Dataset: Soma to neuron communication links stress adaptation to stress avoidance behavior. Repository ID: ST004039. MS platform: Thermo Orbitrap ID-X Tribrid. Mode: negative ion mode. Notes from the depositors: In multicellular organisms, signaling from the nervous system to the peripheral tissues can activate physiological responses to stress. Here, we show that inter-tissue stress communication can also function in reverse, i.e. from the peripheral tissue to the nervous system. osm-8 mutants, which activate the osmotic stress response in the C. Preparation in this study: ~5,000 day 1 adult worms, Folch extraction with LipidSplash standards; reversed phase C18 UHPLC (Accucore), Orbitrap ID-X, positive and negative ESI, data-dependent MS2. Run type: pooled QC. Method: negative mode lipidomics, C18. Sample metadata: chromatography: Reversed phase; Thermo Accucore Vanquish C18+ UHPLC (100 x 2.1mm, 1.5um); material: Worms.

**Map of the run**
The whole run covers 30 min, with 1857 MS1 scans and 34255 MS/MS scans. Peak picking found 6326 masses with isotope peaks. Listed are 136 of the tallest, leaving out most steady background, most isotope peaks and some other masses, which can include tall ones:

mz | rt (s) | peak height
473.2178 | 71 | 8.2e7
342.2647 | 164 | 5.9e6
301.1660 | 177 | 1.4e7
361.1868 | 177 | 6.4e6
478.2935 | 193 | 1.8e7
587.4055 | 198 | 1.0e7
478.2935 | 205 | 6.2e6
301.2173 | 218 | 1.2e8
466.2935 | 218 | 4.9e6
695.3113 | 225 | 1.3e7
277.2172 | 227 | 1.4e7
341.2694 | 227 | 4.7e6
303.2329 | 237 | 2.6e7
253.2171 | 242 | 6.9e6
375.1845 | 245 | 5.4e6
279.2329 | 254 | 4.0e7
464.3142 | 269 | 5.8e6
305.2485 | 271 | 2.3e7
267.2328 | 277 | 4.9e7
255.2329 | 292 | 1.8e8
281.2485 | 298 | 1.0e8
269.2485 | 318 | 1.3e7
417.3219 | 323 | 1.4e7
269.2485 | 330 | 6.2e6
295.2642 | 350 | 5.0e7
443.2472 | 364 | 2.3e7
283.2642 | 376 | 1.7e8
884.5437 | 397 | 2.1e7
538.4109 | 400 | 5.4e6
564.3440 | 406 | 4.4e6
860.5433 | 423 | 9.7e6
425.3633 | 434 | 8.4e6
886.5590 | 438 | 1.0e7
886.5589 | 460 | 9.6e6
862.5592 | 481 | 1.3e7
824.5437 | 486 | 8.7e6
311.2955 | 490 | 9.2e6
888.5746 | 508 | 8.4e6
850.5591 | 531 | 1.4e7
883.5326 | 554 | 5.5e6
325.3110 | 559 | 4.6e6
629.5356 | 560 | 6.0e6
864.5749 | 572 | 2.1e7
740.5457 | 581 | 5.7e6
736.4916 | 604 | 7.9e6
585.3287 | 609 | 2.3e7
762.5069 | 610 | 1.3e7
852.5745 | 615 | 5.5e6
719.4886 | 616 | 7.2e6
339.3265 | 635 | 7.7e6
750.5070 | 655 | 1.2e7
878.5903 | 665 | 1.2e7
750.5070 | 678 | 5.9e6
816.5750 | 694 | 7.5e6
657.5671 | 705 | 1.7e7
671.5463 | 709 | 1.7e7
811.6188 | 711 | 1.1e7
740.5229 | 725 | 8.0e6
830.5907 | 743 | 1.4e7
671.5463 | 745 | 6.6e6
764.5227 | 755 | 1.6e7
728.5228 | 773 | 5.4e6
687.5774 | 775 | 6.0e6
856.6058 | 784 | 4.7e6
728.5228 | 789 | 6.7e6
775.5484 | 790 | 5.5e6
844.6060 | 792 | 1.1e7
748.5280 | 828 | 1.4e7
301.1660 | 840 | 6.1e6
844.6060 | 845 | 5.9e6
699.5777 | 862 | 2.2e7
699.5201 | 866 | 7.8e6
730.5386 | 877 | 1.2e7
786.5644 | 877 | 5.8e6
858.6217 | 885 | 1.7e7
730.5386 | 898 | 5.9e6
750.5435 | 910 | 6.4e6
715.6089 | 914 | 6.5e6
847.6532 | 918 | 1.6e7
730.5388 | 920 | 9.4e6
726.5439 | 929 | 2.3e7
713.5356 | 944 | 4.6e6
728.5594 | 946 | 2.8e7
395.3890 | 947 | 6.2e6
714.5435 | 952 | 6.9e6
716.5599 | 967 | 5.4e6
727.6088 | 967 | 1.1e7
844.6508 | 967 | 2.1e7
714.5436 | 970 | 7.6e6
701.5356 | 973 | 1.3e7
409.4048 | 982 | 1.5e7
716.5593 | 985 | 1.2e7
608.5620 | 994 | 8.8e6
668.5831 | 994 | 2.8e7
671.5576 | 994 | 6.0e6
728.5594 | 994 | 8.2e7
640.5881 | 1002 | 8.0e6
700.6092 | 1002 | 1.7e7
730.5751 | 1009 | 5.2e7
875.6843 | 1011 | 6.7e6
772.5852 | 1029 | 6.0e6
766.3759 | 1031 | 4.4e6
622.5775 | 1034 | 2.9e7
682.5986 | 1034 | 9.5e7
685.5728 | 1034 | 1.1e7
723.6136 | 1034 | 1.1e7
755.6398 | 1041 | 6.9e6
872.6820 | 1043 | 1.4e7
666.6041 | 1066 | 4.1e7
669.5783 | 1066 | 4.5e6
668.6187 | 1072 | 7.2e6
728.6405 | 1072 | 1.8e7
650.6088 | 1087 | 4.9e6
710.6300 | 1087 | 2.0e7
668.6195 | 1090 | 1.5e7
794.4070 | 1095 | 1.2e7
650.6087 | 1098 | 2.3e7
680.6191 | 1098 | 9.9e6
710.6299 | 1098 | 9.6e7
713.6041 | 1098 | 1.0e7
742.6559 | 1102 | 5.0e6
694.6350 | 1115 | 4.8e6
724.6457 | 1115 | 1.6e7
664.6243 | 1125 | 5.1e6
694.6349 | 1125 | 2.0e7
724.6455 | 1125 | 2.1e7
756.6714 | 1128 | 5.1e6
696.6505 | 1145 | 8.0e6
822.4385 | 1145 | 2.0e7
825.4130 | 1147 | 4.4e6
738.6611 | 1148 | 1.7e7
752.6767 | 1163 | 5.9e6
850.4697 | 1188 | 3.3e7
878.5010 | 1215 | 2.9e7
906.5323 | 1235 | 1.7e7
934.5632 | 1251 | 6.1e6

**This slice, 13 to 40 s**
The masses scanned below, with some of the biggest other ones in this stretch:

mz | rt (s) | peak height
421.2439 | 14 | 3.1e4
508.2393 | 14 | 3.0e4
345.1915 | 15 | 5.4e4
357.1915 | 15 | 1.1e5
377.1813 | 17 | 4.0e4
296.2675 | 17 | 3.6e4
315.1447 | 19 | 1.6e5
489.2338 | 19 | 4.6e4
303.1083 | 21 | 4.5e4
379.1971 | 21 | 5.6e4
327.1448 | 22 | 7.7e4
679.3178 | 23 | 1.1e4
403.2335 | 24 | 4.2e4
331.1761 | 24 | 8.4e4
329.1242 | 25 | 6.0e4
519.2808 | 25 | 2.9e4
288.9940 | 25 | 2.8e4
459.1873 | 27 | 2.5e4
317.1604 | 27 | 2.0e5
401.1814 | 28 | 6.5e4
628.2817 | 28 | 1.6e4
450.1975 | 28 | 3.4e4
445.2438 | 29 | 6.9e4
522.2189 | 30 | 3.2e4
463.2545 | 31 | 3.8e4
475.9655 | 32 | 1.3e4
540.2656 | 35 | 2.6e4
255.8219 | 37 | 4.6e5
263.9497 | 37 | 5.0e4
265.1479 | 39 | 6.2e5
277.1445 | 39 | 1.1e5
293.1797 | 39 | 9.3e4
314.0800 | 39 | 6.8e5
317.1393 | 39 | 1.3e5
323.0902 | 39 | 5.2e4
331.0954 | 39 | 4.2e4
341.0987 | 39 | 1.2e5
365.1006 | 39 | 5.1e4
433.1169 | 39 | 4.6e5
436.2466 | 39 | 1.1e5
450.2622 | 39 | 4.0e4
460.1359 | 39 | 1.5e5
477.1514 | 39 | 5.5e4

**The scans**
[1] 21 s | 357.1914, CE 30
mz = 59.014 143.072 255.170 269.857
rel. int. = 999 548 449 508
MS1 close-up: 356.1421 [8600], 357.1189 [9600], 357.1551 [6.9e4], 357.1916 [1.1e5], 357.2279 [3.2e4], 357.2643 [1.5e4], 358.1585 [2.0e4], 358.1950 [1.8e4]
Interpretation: Ion formula C18H29O7-; adduct and structure open.
Peak formulas, by exact mass: 143.072: C7H11O3- | 59.014: C2H3O2-

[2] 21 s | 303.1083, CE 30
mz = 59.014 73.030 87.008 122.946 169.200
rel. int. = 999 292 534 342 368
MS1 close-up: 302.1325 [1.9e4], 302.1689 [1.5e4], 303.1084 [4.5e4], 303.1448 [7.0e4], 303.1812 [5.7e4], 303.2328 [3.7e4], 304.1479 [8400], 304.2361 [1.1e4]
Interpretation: Ion formula C13H19O8-; adduct and structure open.
Peak formulas, by exact mass: 87.008: C3H3O3- | 73.030: C3H5O2- | 59.014: C2H3O2-

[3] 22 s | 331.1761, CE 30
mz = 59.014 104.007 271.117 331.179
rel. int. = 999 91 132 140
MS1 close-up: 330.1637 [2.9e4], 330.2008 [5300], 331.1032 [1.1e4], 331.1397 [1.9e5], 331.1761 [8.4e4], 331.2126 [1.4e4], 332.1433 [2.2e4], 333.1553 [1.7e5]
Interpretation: Ion formula C16H27O7-; adduct and structure open.
Peak formulas, by exact mass: 331.179: precursor | 59.014: C2H3O2-

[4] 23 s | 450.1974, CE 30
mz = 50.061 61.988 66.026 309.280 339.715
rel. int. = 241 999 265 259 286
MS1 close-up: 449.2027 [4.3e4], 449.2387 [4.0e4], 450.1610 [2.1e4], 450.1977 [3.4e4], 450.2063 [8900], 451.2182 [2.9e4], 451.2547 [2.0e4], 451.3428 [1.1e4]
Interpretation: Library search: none. Formula candidates: C19H32NO11-, score 0.13.

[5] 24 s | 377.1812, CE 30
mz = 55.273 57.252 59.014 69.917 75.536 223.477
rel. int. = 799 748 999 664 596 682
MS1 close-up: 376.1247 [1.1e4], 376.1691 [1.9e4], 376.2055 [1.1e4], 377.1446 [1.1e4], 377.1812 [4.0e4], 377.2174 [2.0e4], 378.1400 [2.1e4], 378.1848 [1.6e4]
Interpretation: Tentative composition C17H29O9-. This scan alone may not settle the call. Much of the strong signal is not assigned to this ion.

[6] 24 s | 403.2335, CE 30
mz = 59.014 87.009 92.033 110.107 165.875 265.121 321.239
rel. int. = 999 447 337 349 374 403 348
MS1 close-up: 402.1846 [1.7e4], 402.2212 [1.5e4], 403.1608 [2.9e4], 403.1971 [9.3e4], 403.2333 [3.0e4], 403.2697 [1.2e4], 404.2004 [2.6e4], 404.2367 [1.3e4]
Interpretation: Tentative composition C20H35O8-. Much of the strong signal is not assigned to this ion. The spectrum may be mixed.

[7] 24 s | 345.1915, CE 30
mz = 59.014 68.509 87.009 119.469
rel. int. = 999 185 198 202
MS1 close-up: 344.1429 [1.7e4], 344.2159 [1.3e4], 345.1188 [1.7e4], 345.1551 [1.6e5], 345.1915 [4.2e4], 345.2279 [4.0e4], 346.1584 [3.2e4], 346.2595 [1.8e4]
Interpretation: Ion formula C17H29O7-; adduct and structure open. The spectrum may be mixed.
Peak formulas, by exact mass: 87.009: C3H3O3- | 59.014: C2H3O2-

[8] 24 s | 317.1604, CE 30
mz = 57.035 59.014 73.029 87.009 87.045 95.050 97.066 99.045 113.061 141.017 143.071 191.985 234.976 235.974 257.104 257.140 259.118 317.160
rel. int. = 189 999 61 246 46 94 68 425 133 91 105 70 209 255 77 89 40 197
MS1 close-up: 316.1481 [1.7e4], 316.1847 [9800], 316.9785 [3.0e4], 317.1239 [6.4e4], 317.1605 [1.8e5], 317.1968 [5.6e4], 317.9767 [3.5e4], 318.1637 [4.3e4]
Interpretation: Tentative composition C15H25O7-.
Peak formulas, by exact mass: 317.160: precursor | 259.118: C12H19O6- loss of C3H6O | 257.104: C12H17O6- loss of C3H8O | 143.071: C7H11O3- loss of C8H14O4 | 113.061: C6H9O2- | 99.045: C5H7O2- | 97.066: C6H9O- | 95.050: C6H7O- | 87.045: C4H7O2- | 87.009: C3H3O3- | 73.029: C3H5O2- | 59.014: C2H3O2- | 57.035: C3H5O-

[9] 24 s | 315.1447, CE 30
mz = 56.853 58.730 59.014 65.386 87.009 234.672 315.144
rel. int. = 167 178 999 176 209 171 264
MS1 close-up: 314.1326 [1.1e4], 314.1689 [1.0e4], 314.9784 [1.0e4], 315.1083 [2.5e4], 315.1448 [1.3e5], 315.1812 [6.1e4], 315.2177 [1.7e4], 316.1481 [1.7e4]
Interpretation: Tentative composition C15H23O7-.
Peak formulas, by exact mass: 315.144: precursor | 87.009: C3H3O3- | 59.014: C2H3O2-

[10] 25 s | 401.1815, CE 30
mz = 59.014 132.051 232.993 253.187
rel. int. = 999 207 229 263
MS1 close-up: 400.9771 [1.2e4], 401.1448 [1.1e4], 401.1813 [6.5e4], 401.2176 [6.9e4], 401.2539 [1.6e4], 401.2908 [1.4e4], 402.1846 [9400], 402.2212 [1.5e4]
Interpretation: Tentative composition C19H29O9-. This scan alone may not settle the call. The spectrum may be mixed.
Peak formulas, by exact mass: 232.993: C7H5O9- loss of C12H24 | 59.014: C2H3O2-

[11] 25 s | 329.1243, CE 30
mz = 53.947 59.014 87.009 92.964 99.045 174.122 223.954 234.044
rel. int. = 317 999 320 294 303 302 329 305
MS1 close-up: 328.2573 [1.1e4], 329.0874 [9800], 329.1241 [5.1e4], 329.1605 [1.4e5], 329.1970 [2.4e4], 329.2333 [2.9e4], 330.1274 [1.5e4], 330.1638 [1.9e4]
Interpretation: Tentative composition C15H21O8-. This scan alone may not settle the call. The spectrum may be mixed.
Peak formulas, by exact mass: 99.045: C5H7O2- | 87.009: C3H3O3- | 59.014: C2H3O2-

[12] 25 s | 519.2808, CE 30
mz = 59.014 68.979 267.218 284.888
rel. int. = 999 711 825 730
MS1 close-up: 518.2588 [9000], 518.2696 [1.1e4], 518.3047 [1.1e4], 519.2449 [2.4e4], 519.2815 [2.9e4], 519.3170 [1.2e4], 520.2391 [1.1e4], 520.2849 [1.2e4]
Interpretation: Tentative composition C25H43O11-. This ion alone may not settle the call. Much of the strong signal is not assigned to this ion. The spectrum may be mixed.

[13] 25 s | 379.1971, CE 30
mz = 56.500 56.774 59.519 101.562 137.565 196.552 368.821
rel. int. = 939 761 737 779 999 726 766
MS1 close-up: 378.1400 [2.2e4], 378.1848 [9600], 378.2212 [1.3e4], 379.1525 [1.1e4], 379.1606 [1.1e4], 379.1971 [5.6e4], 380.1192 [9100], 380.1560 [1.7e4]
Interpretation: Tentative composition C17H31O9-. This scan alone may not settle the call. Much of the strong signal is not assigned to this ion.

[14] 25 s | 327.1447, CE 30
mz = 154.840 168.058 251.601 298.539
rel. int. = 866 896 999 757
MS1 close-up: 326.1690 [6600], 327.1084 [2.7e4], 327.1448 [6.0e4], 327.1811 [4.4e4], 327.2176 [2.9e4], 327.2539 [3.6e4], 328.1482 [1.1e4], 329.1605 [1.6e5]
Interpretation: Tentative composition C16H23O7-. This scan alone may not settle the call. The spectrum may be mixed.

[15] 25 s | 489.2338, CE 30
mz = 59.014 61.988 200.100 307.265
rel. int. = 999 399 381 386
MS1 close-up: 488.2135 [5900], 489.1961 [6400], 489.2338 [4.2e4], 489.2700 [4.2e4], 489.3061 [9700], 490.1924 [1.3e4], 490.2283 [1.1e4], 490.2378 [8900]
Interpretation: Tentative composition C23H37O11-. This ion alone may not settle the call. The spectrum may be mixed.
Peak formulas, by exact mass: 59.014: C2H3O2-

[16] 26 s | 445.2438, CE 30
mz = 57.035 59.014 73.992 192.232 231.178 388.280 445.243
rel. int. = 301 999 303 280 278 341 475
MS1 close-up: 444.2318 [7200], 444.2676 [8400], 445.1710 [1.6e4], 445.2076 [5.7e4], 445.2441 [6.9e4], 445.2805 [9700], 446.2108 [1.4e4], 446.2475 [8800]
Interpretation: Tentative composition C22H37O9-. This scan alone may not settle the call. The spectrum may be mixed.
Peak formulas, by exact mass: 445.243: precursor | 59.014: C2H3O2- | 57.035: C3H5O-

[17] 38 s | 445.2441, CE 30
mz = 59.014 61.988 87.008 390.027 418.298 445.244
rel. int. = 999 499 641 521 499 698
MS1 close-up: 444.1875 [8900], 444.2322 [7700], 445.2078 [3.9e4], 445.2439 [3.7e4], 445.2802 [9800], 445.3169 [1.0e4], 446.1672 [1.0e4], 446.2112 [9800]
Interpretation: Tentative composition C22H37O9-. This scan alone may not settle the call. The spectrum may be mixed.
Peak formulas, by exact mass: 445.244: precursor | 87.008: C3H3O3- | 59.014: C2H3O2-

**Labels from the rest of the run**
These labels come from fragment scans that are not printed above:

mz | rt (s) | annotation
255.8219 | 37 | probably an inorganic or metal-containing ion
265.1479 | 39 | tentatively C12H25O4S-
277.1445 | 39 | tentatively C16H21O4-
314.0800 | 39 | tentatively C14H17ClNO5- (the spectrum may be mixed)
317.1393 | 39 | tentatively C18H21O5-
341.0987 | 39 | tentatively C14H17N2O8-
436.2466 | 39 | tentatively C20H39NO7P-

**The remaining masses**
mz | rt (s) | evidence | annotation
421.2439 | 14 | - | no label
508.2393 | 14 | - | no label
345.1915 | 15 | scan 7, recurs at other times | C17H29O7- (the spectrum may be mixed) (perhaps background, or a peak's tail)
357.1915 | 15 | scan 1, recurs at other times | C18H29O7- (perhaps background, or a peak's tail)
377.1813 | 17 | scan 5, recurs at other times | tentatively C17H29O9- (the spectrum may be mixed) (perhaps background, or a peak's tail)
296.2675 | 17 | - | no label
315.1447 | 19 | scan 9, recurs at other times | tentatively C15H23O7- (perhaps background, or a peak's tail)
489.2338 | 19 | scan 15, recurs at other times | tentatively C23H37O11- (the spectrum may be mixed) (perhaps background, or a peak's tail)
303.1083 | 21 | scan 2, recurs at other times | C13H19O8- (perhaps background, or a peak's tail)
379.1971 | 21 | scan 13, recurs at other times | tentatively C17H31O9- (the spectrum may be mixed) (perhaps background, or a peak's tail)
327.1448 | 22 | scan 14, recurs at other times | tentatively C16H23O7- (the spectrum may be mixed) (perhaps background, or a peak's tail)
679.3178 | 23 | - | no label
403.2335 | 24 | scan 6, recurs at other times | tentatively C20H35O8- (the spectrum may be mixed) (perhaps background, or a peak's tail)
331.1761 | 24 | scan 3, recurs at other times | C16H27O7- (perhaps background, or a peak's tail)
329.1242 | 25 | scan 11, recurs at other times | tentatively C15H21O8- (the spectrum may be mixed) (perhaps background, or a peak's tail)
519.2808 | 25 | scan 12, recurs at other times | tentatively C25H43O11- (the spectrum may be mixed) (perhaps background, or a peak's tail)
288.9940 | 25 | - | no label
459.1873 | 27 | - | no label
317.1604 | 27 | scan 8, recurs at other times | tentatively C15H25O7- (perhaps background, or a peak's tail)
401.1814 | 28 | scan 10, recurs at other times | tentatively C19H29O9- (the spectrum may be mixed) (perhaps background, or a peak's tail)
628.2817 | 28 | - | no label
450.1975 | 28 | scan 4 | no label
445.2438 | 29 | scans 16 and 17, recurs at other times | tentatively C22H37O9- (the spectrum may be mixed) (perhaps background, or a peak's tail)
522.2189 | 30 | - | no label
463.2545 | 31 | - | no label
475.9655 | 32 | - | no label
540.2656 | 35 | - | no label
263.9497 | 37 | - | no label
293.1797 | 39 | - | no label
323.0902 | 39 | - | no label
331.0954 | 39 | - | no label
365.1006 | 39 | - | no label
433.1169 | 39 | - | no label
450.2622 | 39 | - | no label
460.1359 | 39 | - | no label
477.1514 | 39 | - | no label